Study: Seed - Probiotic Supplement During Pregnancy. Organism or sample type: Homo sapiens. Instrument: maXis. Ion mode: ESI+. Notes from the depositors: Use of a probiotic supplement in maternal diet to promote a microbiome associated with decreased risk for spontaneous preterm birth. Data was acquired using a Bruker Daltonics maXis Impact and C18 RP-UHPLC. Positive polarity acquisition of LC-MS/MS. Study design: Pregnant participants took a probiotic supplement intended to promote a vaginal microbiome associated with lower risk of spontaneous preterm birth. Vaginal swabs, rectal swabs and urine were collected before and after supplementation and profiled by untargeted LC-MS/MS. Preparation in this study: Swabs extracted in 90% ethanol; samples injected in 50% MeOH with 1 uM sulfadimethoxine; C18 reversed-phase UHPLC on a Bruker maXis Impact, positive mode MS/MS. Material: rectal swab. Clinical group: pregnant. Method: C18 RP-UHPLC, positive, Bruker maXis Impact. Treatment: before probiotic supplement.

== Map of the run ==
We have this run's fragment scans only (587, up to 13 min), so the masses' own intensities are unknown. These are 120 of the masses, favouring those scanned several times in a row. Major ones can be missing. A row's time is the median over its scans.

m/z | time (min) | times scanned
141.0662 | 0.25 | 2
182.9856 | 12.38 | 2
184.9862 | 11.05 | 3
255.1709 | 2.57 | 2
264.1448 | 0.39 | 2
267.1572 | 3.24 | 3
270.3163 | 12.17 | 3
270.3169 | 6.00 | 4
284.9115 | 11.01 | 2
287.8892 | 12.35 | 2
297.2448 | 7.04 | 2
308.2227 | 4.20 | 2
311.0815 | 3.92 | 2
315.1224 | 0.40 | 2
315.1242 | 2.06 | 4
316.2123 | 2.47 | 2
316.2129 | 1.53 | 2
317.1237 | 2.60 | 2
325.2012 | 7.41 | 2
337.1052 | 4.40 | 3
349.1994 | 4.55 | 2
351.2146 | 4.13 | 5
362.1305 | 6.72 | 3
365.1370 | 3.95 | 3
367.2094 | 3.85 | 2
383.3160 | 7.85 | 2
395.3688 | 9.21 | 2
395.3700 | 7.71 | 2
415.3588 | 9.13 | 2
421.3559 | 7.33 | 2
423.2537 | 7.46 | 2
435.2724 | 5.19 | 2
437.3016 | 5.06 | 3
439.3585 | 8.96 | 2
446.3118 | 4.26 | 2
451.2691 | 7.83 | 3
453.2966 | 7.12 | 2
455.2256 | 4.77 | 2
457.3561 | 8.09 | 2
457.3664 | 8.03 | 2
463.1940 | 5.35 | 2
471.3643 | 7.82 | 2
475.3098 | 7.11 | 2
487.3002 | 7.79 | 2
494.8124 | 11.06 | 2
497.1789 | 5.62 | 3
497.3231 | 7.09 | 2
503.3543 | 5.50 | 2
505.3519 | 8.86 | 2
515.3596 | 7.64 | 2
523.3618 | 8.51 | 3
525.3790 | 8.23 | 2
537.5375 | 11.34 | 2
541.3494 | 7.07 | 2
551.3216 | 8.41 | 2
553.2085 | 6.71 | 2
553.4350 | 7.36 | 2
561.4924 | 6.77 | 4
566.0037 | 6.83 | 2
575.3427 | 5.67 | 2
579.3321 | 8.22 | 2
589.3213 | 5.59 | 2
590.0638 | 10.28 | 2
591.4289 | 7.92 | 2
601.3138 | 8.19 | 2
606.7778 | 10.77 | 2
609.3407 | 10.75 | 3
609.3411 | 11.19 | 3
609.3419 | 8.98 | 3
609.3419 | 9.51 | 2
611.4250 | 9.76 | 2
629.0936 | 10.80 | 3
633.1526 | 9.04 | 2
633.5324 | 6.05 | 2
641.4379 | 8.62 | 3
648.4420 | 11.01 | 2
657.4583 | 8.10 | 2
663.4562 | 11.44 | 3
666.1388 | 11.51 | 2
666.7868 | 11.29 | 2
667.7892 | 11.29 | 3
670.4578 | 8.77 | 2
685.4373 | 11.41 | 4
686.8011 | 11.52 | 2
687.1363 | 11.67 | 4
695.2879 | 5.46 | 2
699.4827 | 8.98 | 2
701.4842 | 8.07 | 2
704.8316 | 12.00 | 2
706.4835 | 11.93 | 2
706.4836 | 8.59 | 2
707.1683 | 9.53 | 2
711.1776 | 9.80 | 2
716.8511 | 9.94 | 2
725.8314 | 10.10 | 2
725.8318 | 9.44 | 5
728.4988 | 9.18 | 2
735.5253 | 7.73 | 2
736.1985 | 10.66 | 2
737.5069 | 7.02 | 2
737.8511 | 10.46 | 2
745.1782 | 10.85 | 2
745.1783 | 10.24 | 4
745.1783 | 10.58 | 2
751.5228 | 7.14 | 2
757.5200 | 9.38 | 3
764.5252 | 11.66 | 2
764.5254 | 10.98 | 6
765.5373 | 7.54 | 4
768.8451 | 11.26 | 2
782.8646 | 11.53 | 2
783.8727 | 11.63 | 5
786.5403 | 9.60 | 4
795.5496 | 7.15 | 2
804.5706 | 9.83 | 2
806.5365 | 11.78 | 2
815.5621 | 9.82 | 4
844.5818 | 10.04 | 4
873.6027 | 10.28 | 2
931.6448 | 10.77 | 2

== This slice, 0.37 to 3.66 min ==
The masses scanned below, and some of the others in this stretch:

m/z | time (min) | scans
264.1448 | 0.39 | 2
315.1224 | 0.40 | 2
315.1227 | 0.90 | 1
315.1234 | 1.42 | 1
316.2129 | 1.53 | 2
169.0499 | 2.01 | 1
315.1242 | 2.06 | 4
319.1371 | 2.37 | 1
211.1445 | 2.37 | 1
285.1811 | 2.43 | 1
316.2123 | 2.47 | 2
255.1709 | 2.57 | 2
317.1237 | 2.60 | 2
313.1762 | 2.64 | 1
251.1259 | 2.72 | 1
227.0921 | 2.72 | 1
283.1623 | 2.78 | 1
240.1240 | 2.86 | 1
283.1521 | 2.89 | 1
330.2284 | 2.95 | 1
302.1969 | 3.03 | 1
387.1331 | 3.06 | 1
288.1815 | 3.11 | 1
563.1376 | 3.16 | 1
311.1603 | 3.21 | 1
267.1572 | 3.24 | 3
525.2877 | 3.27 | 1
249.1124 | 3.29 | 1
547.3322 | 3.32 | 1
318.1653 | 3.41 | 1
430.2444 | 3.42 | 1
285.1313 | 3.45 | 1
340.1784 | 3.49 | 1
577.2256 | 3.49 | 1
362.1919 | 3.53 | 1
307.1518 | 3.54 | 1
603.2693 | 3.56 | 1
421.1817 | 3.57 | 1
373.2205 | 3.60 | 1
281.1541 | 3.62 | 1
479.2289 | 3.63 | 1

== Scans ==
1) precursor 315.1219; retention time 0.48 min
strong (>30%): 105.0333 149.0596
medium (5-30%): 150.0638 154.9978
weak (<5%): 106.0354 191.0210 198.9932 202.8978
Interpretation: [M+H]+ of C18H18O5, probably Diethylene glycol dibenzoate, O=C(OCCOCCOC(=O)c1ccccc1)c1ccccc1. A better scan would help confirm this.
Peak assignments:
149.0596 C9H9O2+
105.0333 C7H5O+ benzoyl
Chance of each structure for C18H18O5 [M+H]+:
Diethylene glycol dibenzoate, O=C(OCCOCCOC(=O)c1ccccc1)c1ccccc1 (80%)
none of these (20%)

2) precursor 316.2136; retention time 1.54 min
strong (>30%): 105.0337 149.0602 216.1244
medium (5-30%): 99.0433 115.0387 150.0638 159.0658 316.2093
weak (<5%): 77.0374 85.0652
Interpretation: Tentatively COC(=O)CCC(=O)OCCN1C(C)(C)CC(O)CC1(C)C or a related isomer (C16H29NO5, [M+H]+). A better scan would help confirm this.
Peak assignments:
316.2093 precursor
216.1244 C10H18NO4+
159.0658 C7H11O4+
149.0602 C9H9O2+
115.0387 C5H7O3+
105.0337 C7H5O+
99.0433 C5H7O2+
85.0652 C5H9O+
77.0374 C6H5+
Chance of each structure for C16H29NO5 [M+H]+:
COC(=O)CCC(=O)OCCN1C(C)(C)CC(O)CC1(C)C (33%)
C=C(CC(=O)OC)OOCCN1C(C)(C)CC(O)CC1(C)C (6%)
COC(=O)CCC(=O)OCCN1C(C)(C)CCC(O)C1(C)C (4%)
none of these (57%)

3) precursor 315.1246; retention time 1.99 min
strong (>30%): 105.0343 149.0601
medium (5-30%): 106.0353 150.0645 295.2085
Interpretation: [M+H]+ of C18H18O5; best candidate, uncertain: Diethylene glycol dibenzoate, O=C(OCCOCCOC(=O)c1ccccc1)c1ccccc1.
Peak assignments:
149.0601 C9H9O2+
105.0343 C7H5O+
Chance of each structure for C18H18O5 [M+H]+:
Diethylene glycol dibenzoate, O=C(OCCOCCOC(=O)c1ccccc1)c1ccccc1 (69%)
none of these (31%)

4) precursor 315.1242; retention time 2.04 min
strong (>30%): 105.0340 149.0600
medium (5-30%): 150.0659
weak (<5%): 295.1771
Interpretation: [M+H]+ of C18H18O5; best candidate, uncertain: Diethylene glycol dibenzoate, O=C(OCCOCCOC(=O)c1ccccc1)c1ccccc1.
Peak assignments:
149.0600 C9H9O2+
105.0340 C7H5O+
Chance of each structure for C18H18O5 [M+H]+:
Diethylene glycol dibenzoate, O=C(OCCOCCOC(=O)c1ccccc1)c1ccccc1 (69%)
none of these (31%)

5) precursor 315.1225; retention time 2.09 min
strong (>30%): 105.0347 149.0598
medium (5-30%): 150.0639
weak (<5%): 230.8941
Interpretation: [M+H]+ of C18H18O5; best candidate, uncertain: Diethylene glycol dibenzoate, O=C(OCCOCCOC(=O)c1ccccc1)c1ccccc1.
Peak assignments:
149.0598 C9H9O2+
105.0347 C7H5O+
Chance of each structure for C18H18O5 [M+H]+:
Diethylene glycol dibenzoate, O=C(OCCOCCOC(=O)c1ccccc1)c1ccccc1 (69%)
none of these (31%)

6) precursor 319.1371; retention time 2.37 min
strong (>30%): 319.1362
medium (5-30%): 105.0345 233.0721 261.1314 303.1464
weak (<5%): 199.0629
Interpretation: Ion formula C12H24NaO8+; adduct and structure open.
Peak assignments:
319.1362 precursor
105.0345 C7H5O+

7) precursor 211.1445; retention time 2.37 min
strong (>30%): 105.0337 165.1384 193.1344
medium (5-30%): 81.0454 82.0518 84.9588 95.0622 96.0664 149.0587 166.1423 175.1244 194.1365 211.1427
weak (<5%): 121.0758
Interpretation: C11H19N2O2+; most likely C11H18N2O2 as [M+H]+. No structure assigned.
Peak assignments:
211.1427 precursor
193.1344 C11H17N2O+ (H2O lost)
175.1244 C11H15N2+ (2 H2O lost)
165.1384 C10H17N2+ (CH2O2 lost)
121.0758 C7H9N2+ (C4H10O2 lost)
105.0337 C7H5O+
95.0622 C5H7N2+
81.0454 C4H5N2+
Chance of each structure for C11H18N2O2 [M+H]+:
8-(1H-imidazol-2-yl)octanoic acid, O=C(O)CCCCCCCc1ncc[nH]1 (14%)
8-(1H-imidazol-5-yl)octanoic acid, O=C(O)CCCCCCCc1cnc[nH]1 (7%)
7-(1-methylimidazol-2-yl)heptanoic acid, Cn1ccnc1CCCCCCC(=O)O (4%)
none of these (75%)

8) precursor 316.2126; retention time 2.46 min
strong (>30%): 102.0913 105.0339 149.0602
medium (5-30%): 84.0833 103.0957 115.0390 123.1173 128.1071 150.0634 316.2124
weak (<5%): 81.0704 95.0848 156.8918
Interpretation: Tentatively the lipid CAR 9:1;O (C16H29NO5, [M+H]+). A better scan would help confirm this.
Peak assignments:
316.2124 precursor
149.0602 C9H9O2+
128.1071 C7H14NO+
123.1173 C9H15+
115.0390 C5H7O3+
105.0339 C7H5O+
102.0913 C5H12NO+
95.0848 C7H11+

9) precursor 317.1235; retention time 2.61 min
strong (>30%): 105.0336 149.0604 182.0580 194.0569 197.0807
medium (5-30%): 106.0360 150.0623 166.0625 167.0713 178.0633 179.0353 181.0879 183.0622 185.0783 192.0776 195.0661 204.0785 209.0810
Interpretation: C14H21O8+; most likely C14H20O8 as [M+H]+. No structure assigned. A better scan would help confirm this.
Peak assignments:
209.0810 C11H13O4+
197.0807 C10H13O4+
195.0661 C10H11O4+
181.0879 C10H13O3+
167.0713 C9H11O3+
149.0604 C9H9O2+
105.0336 C7H5O+

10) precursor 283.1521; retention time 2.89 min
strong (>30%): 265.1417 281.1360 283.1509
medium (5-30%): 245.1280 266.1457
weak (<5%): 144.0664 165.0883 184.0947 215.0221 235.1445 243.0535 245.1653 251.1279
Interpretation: Mass differences fit H2O to 265.1417, CH4O to 251.1279.

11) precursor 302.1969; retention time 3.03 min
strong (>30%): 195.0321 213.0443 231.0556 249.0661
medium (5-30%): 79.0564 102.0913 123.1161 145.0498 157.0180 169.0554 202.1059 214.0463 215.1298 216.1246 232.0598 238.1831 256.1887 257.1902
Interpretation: Ion formula C15H28NO5+; adduct and structure open. A better scan would help confirm this. Much of the strong signal is not assigned to this ion.

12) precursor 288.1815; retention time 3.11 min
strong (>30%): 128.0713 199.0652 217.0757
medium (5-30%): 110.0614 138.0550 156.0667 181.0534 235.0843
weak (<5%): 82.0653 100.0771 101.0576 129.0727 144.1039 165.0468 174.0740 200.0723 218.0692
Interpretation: C14H26NO5+; most likely C14H25NO5 as [M+H]+. No structure assigned. Much of the strong signal is not assigned to this ion.

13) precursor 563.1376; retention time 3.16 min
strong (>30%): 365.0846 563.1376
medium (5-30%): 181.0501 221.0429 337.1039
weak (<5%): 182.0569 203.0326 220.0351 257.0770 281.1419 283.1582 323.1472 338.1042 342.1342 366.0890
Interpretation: Tentatively COc1cc(C(=O)OCC2OC(Oc3c(OC)cc(C(=O)O)cc3OC)C(O)C(O)C2O)cc(OC)c1O or a related isomer (C24H28O14, [M+Na]+). Class: Tannins.
Peak assignments:
563.1376 precursor
281.1419 C15H21O5+
257.0770 C13H14NaO4+
181.0501 C9H9O4+

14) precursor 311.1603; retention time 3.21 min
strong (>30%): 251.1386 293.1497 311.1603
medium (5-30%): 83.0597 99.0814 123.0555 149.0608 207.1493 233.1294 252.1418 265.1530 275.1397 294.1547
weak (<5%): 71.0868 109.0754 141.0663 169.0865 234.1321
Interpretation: C15H23N2O5+; most likely C15H22N2O5 as [M+H]+. No structure assigned.
Peak assignments:
311.1603 precursor
293.1497 C15H21N2O4+ (H2O lost)
275.1397 C15H19N2O3+ (2 H2O lost)
265.1530 C14H21N2O3+ (CH2O2 lost)
251.1386 C13H19N2O3+ (C2H4O2 lost)
233.1294 C13H17N2O2+ (C2H6O3 lost)
207.1493 C12H19N2O+
169.0865 C9H13O3+
149.0608 C9H9O2+
141.0663 C6H9N2O2+
123.0555 C6H7N2O+
109.0754 C6H9N2+
99.0814 C6H11O+
83.0597 C4H7N2+
71.0868 C5H11+

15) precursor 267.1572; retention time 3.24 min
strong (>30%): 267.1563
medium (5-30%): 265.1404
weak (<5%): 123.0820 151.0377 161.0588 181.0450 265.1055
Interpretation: Ion formula C15H23O4+; adduct and structure open. A better scan would help confirm this.

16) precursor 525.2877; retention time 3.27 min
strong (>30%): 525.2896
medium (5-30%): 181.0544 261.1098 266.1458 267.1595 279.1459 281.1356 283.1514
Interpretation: [M+Na]+ of C22H46O12, probably undecaethylene glycol, OCCOCCOCCOCCOCCOCCOCCOCCOCCOCCOCCO. Class: Organooxygen compounds. This ion alone may not settle the call.
Peak assignments:
525.2896 precursor
279.1459 C12H23O7+

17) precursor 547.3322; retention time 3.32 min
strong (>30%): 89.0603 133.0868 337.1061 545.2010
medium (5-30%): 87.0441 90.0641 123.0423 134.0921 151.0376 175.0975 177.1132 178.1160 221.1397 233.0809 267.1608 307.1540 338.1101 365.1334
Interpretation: [M+H]+ of C24H50O13, probably dodecaethylene glycol, OCCOCCOCCOCCOCCOCCOCCOCCOCCOCCOCCOCCO.
Peak assignments:
365.1334 C11H25O13+
267.1608 C15H23O4+
233.0809 C13H13O4+
221.1397 C10H21O5+
177.1132 C8H17O4+
175.0975 C8H15O4+
151.0376 C8H7O3+
133.0868 C6H13O3+
123.0423 C7H7O2+
89.0603 C4H9O2+
87.0441 C4H7O2+
Chance of each structure for C24H50O13 [M+H]+:
dodecaethylene glycol, OCCOCCOCCOCCOCCOCCOCCOCCOCCOCCOCCOCCO (76%)
none of these (24%)

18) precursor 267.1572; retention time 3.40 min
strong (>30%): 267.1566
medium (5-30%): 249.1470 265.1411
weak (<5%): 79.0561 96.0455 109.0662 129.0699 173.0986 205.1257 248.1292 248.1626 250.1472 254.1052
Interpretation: Tentatively Brassylic acid, O=C(O)CCCCCCCCCCCC(=O)O or a related isomer (C13H24O4, [M+Na]+).
Peak assignments:
267.1566 precursor
249.1470 C13H22NaO3+ (H2O lost)
79.0561 C6H7+
Chance of each structure for C13H24O4 [M+Na]+:
Brassylic acid, O=C(O)CCCCCCCCCCCC(=O)O (40%)
7-Megastigmene-3,5,6,9-tetraol, CC(O)C=CC1(O)C(C)(C)CC(O)CC1(C)O (3%)
none of these (57%)

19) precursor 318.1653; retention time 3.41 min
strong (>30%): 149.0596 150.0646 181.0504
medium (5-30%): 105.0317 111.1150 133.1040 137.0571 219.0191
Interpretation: Ion formula probably C13H24N3O6+. This spectrum alone may not be enough to confirm it. Much of the strong signal is not assigned to this ion.

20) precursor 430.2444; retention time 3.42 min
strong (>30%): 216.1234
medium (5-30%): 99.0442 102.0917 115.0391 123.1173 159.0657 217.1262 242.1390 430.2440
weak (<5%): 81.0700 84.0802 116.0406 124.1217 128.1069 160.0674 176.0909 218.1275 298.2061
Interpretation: [M+H]+ of C21H35NO8, probably COC(=O)CCC(=O)OCCN1C(C)(C)CC(OC(=O)CCC(=O)OC)CC1(C)C. Class: Carboxylic acids and derivatives.
Peak assignments:
430.2440 precursor
242.1390 C12H20NO4+
216.1234 C10H18NO4+
176.0909 C7H14NO4+
159.0657 C7H11O4+
123.1173 C9H15+
115.0391 C5H7O3+
102.0917 C5H12NO+
99.0442 C5H7O2+
Chance of each structure for C21H35NO8 [M+H]+:
COC(=O)CCC(=O)OCCN1C(C)(C)CC(OC(=O)CCC(=O)OC)CC1(C)C (78%)
none of these (22%)

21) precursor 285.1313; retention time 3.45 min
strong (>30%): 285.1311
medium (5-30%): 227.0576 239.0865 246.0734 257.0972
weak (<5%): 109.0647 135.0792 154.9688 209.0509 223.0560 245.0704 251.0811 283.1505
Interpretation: Ion formula probably C14H21O6+. A better scan would help confirm this.

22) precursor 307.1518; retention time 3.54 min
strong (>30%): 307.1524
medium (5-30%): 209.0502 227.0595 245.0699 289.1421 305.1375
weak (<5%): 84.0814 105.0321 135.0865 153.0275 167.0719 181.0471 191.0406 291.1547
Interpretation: Mass differences fit H2O to 289.1421. Small ions: 84.0814 C5H10N+. Often a marker: 84.0814 (lysine or pipecolate immonium); isomers are possible.

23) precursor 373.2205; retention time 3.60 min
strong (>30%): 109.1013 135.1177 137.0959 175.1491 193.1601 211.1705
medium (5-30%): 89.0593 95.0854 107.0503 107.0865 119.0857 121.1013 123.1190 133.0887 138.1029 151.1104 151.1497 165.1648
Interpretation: C19H33O7+; most likely C19H32O7 as [M+H]+. No structure assigned. A better scan would help confirm this.
Peak assignments:
211.1705 C13H23O2+
193.1601 C13H21O+
175.1491 C13H19+
165.1648 C12H21+
151.1497 C11H19+
151.1104 C10H15O+
137.0959 C9H13O+
135.1177 C10H15+
121.1013 C9H13+
119.0857 C9H11+
109.1013 C8H13+
107.0865 C8H11+
107.0503 C7H7O+
95.0854 C7H11+
89.0593 C4H9O2+
Chance of each structure for C19H32O7 [M+H]+:
CC1=CC(=O)CC(C)(C)C1CCC(C)OC1OC(CO)C(O)C(O)C1O (10%)
none of these (90%)

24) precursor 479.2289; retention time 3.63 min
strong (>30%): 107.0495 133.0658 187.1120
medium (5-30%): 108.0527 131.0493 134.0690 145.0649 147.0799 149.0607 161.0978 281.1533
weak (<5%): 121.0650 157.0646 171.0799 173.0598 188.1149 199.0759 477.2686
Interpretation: Tentatively OCC1OC(OC(CCc2ccc(O)cc2)CC(O)CCc2ccc(O)cc2)C(O)C(O)C1O or a related isomer (C25H34O9, [M+H]+).
Peak assignments:
281.1533 C19H21O2+
187.1120 C13H15O+
173.0598 C11H9O2+
161.0978 C11H13O+
149.0607 C9H9O2+
147.0799 C10H11O+
145.0649 C10H9O+
133.0658 C9H9O+
131.0493 C9H7O+
107.0495 C7H7O+

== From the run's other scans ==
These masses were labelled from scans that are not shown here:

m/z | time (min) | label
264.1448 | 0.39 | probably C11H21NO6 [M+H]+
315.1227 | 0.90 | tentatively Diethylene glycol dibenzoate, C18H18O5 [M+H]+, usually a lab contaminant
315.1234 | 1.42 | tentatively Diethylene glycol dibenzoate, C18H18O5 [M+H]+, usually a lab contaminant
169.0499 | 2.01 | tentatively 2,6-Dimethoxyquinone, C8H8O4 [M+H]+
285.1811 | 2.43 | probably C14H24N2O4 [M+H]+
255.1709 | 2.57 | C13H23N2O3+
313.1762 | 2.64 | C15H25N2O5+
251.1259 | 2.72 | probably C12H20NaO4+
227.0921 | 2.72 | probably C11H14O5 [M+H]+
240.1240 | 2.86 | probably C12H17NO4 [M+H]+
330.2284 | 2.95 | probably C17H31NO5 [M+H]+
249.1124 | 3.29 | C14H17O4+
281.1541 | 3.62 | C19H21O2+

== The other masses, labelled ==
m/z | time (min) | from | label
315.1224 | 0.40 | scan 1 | likely Diethylene glycol dibenzoate, C18H18O5 [M+H]+, usually a lab contaminant
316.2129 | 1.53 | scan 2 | tentatively COC(=O)CCC(=O)OCCN1C(C)(C)CC(O)CC1(C)C or an isomer, C16H29NO5 [M+H]+, usually a lab contaminant
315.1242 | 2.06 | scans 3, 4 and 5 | tentatively Diethylene glycol dibenzoate, C18H18O5 [M+H]+, usually a lab contaminant
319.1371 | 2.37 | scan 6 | C12H24NaO8+
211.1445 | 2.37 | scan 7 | probably C11H18N2O2 [M+H]+
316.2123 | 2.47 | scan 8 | tentatively CAR 9:1;O, C16H29NO5 [M+H]+
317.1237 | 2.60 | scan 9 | probably C14H20O8 [M+H]+
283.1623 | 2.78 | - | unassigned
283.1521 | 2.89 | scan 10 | unassigned
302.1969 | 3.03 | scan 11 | probably C15H28NO5+ (the spectrum may be mixed)
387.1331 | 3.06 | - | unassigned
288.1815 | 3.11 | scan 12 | probably C14H25NO5 [M+H]+ (the spectrum may be mixed)
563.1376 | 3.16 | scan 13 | tentatively COc1cc(C(=O)OCC2OC(Oc3c(OC)cc(C(=O)O)cc3OC)C(O)C(O)C2O)cc(OC)c1O or an isomer, C24H28O14 [M+Na]+
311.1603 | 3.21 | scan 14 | probably C15H22N2O5 [M+H]+
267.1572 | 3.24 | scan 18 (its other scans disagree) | tentatively Brassylic acid or an isomer, C13H24O4 [M+Na]+, usually a lab contaminant
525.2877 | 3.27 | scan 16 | likely undecaethylene glycol, C22H46O12 [M+Na]+, usually a lab contaminant
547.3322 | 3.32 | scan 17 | likely dodecaethylene glycol, C24H50O13 [M+H]+, usually a lab contaminant
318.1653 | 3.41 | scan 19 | tentatively C13H24N3O6+ (the spectrum may be mixed)
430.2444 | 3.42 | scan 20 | likely COC(=O)CCC(=O)OCCN1C(C)(C)CC(OC(=O)CCC(=O)OC)CC1(C)C, C21H35NO8 [M+H]+, usually a lab contaminant
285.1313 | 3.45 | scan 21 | tentatively C14H21O6+
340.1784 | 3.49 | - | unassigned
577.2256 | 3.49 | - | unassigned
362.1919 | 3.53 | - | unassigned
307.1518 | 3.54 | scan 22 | unassigned
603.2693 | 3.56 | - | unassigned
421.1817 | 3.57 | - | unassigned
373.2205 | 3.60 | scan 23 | probably C19H32O7 [M+H]+
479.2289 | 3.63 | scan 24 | tentatively OCC1OC(OC(CCc2ccc(O)cc2)CC(O)CCc2ccc(O)cc2)C(O)C(O)C1O or an isomer, C25H34O9 [M+H]+